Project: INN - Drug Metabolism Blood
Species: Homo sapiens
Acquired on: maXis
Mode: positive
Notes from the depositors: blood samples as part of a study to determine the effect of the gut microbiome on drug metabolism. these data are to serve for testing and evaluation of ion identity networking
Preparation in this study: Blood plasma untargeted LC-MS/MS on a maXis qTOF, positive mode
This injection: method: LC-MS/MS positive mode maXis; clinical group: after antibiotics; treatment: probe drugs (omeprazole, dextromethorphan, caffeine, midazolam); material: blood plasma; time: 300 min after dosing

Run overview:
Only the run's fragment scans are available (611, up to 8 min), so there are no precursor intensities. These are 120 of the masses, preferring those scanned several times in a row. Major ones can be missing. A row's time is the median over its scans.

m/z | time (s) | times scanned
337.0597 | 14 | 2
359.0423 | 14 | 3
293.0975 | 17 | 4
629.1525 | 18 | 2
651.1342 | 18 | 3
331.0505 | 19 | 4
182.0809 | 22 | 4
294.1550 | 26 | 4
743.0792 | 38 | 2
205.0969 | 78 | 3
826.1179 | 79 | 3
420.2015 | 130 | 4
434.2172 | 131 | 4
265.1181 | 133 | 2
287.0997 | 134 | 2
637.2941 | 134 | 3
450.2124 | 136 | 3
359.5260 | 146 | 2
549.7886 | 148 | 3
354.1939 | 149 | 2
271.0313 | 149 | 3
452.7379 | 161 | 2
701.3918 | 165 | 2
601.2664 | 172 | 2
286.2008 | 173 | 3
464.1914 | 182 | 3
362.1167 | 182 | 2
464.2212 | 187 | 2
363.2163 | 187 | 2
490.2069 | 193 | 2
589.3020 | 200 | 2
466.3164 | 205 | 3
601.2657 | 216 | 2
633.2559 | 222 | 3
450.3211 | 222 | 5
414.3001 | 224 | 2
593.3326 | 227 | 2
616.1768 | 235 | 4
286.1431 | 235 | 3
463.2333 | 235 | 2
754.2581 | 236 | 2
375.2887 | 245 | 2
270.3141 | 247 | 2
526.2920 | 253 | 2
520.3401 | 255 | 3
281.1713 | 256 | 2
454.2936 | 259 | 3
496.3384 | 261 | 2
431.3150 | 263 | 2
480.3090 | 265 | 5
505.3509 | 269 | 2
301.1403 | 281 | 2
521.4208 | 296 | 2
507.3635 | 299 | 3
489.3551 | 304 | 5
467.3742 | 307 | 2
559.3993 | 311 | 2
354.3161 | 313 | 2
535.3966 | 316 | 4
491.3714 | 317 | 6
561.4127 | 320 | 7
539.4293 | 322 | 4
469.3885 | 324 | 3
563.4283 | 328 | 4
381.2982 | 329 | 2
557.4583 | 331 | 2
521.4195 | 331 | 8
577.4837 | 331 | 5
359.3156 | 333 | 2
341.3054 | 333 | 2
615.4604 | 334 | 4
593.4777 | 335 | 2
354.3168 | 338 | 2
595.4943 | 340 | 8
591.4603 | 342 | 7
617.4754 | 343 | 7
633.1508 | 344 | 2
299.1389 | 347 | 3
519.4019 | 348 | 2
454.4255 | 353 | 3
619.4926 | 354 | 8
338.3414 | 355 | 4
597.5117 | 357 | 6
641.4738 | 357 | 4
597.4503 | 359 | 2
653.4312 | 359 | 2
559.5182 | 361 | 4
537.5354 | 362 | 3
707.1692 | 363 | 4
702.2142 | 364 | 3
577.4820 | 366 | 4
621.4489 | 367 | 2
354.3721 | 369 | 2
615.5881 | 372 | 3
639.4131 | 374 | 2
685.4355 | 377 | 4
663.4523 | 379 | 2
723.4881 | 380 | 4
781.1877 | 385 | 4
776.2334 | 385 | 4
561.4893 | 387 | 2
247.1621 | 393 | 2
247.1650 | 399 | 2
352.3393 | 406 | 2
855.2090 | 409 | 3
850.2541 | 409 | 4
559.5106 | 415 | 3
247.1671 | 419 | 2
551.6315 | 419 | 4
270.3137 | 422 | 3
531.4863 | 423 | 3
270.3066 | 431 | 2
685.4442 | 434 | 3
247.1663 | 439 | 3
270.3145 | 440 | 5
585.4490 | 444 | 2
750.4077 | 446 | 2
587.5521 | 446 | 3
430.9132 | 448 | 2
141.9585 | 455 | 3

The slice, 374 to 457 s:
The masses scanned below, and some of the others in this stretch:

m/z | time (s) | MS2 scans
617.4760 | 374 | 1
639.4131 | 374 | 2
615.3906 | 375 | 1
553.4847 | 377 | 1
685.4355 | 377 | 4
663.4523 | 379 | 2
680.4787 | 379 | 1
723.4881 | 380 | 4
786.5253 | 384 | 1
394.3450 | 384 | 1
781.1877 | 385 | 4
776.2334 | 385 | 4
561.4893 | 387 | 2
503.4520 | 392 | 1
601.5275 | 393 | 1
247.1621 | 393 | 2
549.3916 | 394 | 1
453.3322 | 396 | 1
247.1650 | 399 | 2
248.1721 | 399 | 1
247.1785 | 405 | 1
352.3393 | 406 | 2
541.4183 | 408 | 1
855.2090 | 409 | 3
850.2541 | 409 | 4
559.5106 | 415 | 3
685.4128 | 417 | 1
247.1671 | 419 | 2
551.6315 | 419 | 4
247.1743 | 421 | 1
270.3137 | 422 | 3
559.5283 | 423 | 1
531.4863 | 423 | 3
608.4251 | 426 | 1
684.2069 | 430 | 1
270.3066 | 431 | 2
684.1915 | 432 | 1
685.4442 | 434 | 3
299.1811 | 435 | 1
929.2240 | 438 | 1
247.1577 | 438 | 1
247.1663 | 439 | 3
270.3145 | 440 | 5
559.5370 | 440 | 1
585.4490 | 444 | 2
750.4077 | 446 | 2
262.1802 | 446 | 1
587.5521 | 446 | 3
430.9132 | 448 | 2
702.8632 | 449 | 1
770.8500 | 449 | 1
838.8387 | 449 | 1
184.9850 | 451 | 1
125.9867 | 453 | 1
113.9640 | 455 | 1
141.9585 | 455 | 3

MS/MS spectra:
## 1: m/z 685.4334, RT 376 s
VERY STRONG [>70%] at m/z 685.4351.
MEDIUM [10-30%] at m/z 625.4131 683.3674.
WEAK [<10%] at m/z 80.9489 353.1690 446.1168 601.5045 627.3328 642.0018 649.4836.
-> Composition C42H63NaO4P+; not identified further. This ion alone may not settle the call.

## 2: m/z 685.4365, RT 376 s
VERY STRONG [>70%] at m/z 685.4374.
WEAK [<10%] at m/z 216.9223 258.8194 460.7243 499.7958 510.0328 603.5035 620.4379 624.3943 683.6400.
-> Composition C42H63NaO4P+; not identified further. This ion alone may not settle the call.

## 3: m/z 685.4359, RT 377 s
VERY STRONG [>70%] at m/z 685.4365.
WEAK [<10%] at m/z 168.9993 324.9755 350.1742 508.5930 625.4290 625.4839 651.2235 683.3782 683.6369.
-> Composition C42H63NaO4P+; not identified further. This ion alone may not settle the call.

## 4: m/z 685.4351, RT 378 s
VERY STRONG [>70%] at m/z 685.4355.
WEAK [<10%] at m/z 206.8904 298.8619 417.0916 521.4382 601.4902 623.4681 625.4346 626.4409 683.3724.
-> Composition C42H63NaO4P+; not identified further. This ion alone may not settle the call.

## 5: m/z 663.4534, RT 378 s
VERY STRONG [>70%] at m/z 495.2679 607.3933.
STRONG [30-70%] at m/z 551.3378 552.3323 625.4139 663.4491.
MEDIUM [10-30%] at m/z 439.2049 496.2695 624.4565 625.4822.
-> Ion C42H64O4P+, likely [M+H]+ of C42H63O4P; structure open. Estimated probability 0.80.
Ranked candidates for C42H63O4P [M+H]+: Tris(2,4-di-tert-butylphenyl)phosphate, CC(C)(C)c1ccc(OP(=O)(Oc2ccc(C(C)(C)C)cc2C(C)(C)C)Oc2ccc(C(C)(C)C)cc2C(C)(C)C)c(C(C)(C)C)c1 (23%); tris(2,6-ditert-butylphenyl) phosphate, CC(C)(C)c1cccc(C(C)(C)C)c1OP(=O)(Oc1c(C(C)(C)C)cccc1C(C)(C)C)Oc1c(C(C)(C)C)cccc1C(C)(C)C (4%); CC(C)(C)c1cc(OP(=O)(Oc2ccc(C(C)(C)C)cc2C(C)(C)C)Oc2ccc(C(C)(C)C)cc2C(C)(C)C)cc(C(C)(C)C)c1 (4%); not listed (69%)
Peak formulas, by exact mass: m/z 439.2049 C26H32O4P+; m/z 495.2679 C30H40O4P+; m/z 607.3933 C38H56O4P+ loss of C4H8; m/z 663.4491 C42H64O4P+ (precursor)

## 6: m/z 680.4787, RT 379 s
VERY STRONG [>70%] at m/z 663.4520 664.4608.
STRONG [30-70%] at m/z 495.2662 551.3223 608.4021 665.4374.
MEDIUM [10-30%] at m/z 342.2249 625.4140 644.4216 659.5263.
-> Elutes with scan 5, and together they fit one molecule, C42H63O4P, as [M+H]+ there and [M+NH4]+ here. So this ion is probably C42H67NO4P+.

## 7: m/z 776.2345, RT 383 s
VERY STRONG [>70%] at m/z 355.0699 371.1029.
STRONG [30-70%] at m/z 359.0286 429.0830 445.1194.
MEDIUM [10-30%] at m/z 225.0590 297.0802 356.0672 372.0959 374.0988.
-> Likely siloxane background ion. A better scan would help confirm this. Estimated probability 0.93.

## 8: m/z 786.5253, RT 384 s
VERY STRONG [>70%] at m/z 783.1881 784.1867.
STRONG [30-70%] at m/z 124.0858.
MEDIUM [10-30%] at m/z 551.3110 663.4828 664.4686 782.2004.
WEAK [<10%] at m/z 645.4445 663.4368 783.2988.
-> Ion formula probably C42H77NO10P+. A better scan would help confirm this. Much of the strong signal is not assigned to this ion.

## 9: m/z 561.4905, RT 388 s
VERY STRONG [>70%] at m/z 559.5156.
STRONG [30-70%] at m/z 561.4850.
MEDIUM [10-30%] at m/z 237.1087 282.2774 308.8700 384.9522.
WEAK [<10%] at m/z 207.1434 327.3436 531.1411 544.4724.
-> Ion formula probably C36H65O4+. A better scan would help confirm this. Much of the strong signal is not assigned to this ion.

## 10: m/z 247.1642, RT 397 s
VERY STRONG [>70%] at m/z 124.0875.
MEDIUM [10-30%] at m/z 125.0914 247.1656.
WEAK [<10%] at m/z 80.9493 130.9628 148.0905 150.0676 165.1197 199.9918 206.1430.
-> Ion formula probably C12H19N6+. A better scan would help confirm this. Estimated probability 0.88.
Peak formulas, by exact mass: m/z 124.0875 C6H10N3+; m/z 247.1656 C12H19N6+ (precursor)

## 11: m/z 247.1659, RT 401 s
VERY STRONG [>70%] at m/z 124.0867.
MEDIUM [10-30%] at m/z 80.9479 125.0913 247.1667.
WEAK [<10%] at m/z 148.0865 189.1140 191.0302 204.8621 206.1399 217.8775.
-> Ion formula probably C12H19N6+. A better scan would help confirm this. Estimated probability 0.83.
Peak formulas, by exact mass: m/z 124.0867 C6H10N3+; m/z 148.0865 C8H10N3+ loss of C4H9N3; m/z 189.1140 C10H13N4+ loss of C2H6N2; m/z 206.1399 C10H16N5+ loss of C2H3N; m/z 247.1667 C12H19N6+ (precursor)

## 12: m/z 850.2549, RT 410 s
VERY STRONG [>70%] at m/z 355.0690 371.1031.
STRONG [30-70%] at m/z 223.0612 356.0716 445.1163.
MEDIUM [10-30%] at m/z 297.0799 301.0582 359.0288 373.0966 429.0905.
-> Likely siloxane background ion. A better scan would help confirm this. Estimated probability 0.93.

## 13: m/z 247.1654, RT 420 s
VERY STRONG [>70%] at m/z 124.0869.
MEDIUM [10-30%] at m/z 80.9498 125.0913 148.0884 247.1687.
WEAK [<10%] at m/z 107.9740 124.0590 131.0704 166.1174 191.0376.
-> Ion formula probably C12H19N6+. A better scan would help confirm this. Estimated probability 0.90.
Peak formulas, by exact mass: m/z 124.0869 C6H10N3+; m/z 148.0884 C8H10N3+ loss of C4H9N3; m/z 247.1687 C12H19N6+ (precursor)

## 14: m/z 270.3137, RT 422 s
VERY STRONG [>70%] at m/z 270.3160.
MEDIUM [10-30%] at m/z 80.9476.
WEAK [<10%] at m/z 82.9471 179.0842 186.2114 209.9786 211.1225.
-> Ion formula probably C18H40N+. A better scan would help confirm this.

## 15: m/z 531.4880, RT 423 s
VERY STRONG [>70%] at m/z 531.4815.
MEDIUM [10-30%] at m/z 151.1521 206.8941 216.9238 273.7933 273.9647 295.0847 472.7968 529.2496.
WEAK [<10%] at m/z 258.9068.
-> Composition C32H64N2NaO2+; not identified further. This ion alone may not settle the call.

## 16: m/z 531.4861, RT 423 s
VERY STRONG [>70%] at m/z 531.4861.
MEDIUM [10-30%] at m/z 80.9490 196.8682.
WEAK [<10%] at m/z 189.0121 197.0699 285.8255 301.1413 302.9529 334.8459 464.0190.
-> Composition C32H64N2NaO2+; not identified further. This ion alone may not settle the call.

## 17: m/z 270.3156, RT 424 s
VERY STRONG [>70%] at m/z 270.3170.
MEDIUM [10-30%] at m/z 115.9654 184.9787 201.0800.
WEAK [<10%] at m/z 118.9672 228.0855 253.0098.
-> Ion formula probably C18H40N+.

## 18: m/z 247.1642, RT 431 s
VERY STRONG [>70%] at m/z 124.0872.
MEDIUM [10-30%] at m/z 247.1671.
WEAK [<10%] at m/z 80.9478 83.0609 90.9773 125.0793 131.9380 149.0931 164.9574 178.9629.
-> Ion formula probably C12H19N6+. A better scan would help confirm this. Estimated probability 0.85.
Peak formulas, by exact mass: m/z 83.0609 C4H7N2+; m/z 124.0872 C6H10N3+; m/z 247.1671 C12H19N6+ (precursor)

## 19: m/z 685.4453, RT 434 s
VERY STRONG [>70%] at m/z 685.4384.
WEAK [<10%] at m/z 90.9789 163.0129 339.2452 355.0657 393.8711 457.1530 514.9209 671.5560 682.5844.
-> Likely siloxane background ion. A better scan would help confirm this. Estimated probability 0.77.

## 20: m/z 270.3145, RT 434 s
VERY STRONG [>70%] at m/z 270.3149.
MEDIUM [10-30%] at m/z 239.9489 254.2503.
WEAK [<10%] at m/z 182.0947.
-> Ion formula probably C18H40N+.

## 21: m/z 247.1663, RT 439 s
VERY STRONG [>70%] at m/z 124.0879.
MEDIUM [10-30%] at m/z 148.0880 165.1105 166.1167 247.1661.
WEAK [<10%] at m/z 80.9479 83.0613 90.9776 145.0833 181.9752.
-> Ion formula probably C12H19N6+. A better scan would help confirm this. Estimated probability 0.89.
Peak formulas, by exact mass: m/z 83.0613 C4H7N2+; m/z 124.0879 C6H10N3+; m/z 148.0880 C8H10N3+ loss of C4H9N3; m/z 247.1661 C12H19N6+ (precursor)

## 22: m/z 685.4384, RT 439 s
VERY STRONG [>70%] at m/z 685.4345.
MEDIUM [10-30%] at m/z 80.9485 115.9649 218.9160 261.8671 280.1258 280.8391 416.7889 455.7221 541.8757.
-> Likely siloxane background ion. A better scan would help confirm this. Estimated probability 0.92.

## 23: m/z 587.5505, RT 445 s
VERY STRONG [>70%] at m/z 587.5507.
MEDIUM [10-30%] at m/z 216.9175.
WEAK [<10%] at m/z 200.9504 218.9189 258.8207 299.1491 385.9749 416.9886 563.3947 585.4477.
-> Composition C36H72N2NaO2+; not identified further. This ion alone may not settle the call.

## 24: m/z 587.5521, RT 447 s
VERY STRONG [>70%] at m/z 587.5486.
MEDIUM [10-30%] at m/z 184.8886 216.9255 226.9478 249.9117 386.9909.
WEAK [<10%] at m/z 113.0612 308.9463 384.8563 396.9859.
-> Composition C36H72N2NaO2+; not identified further. This ion alone may not settle the call.

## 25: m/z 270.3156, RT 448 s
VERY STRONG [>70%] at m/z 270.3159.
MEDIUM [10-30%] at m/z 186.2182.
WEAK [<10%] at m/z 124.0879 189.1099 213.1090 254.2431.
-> Ion formula probably C18H40N+.

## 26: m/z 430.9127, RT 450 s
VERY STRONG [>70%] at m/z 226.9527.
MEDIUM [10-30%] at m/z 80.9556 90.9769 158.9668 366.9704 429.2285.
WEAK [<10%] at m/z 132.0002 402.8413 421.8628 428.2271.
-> Likely salt cluster ion. Estimated probability 0.80.

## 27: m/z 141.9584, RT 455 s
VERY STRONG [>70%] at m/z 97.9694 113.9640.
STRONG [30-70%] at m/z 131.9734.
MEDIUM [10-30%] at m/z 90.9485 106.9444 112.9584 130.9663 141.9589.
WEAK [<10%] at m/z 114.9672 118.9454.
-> Likely inorganic or metal-containing ion. Estimated probability 0.80.

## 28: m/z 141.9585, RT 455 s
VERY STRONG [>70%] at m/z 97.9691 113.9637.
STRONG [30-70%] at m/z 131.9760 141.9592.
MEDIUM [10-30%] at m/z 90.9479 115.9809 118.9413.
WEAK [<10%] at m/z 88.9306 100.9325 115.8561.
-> Likely inorganic or metal-containing ion. Estimated probability 0.80.

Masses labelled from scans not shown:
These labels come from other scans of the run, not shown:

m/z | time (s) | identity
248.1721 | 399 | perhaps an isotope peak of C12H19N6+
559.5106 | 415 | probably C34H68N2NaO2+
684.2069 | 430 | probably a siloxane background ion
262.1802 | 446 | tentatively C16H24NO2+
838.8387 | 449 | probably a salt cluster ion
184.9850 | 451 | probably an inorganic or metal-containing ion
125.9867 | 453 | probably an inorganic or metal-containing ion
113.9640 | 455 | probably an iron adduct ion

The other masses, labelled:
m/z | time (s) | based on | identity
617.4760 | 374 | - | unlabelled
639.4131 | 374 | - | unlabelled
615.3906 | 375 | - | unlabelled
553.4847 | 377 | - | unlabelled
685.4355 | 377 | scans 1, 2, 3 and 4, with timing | probably [M+Na]+ of the molecule that gives 663.4523 (C42H63O4P)
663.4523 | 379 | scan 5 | probably C42H63O4P [M+H]+
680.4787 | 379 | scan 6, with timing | probably [M+NH4]+ of the molecule that gives 663.4523 (C42H63O4P)
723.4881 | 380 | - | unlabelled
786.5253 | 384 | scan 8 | tentatively C42H77NO10P+ (the spectrum may be mixed)
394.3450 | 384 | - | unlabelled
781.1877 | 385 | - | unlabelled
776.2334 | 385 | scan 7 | probably a siloxane background ion
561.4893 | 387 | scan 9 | tentatively C36H65O4+ (the spectrum may be mixed)
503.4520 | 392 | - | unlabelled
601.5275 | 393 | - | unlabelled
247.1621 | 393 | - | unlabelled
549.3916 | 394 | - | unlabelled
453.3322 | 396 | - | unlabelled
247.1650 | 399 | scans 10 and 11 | tentatively C12H19N6+
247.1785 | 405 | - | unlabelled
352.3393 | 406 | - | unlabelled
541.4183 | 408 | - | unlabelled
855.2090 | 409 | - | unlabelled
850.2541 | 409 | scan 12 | probably a siloxane background ion
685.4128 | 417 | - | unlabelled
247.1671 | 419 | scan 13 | tentatively C12H19N6+
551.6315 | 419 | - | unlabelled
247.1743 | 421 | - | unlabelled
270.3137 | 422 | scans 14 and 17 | tentatively C18H40N+
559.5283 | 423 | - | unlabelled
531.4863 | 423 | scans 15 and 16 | probably C32H64N2NaO2+
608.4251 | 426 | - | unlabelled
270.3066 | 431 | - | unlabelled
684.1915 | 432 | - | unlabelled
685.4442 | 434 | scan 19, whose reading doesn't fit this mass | unlabelled
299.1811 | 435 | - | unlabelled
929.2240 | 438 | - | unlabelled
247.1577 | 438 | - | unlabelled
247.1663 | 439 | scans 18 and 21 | tentatively C12H19N6+
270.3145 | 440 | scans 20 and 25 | tentatively C18H40N+
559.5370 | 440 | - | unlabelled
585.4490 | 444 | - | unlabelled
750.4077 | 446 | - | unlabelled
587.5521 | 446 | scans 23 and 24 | probably C36H72N2NaO2+
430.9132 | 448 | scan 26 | probably a salt cluster ion
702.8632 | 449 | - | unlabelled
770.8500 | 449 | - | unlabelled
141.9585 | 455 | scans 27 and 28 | probably an inorganic or metal-containing ion

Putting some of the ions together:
- At 379 s, 3 masses probably come from one molecule, C42H63O4P: 663.4523 [M+H]+, 685.4355 [M+Na]+ and 680.4787 [M+NH4]+.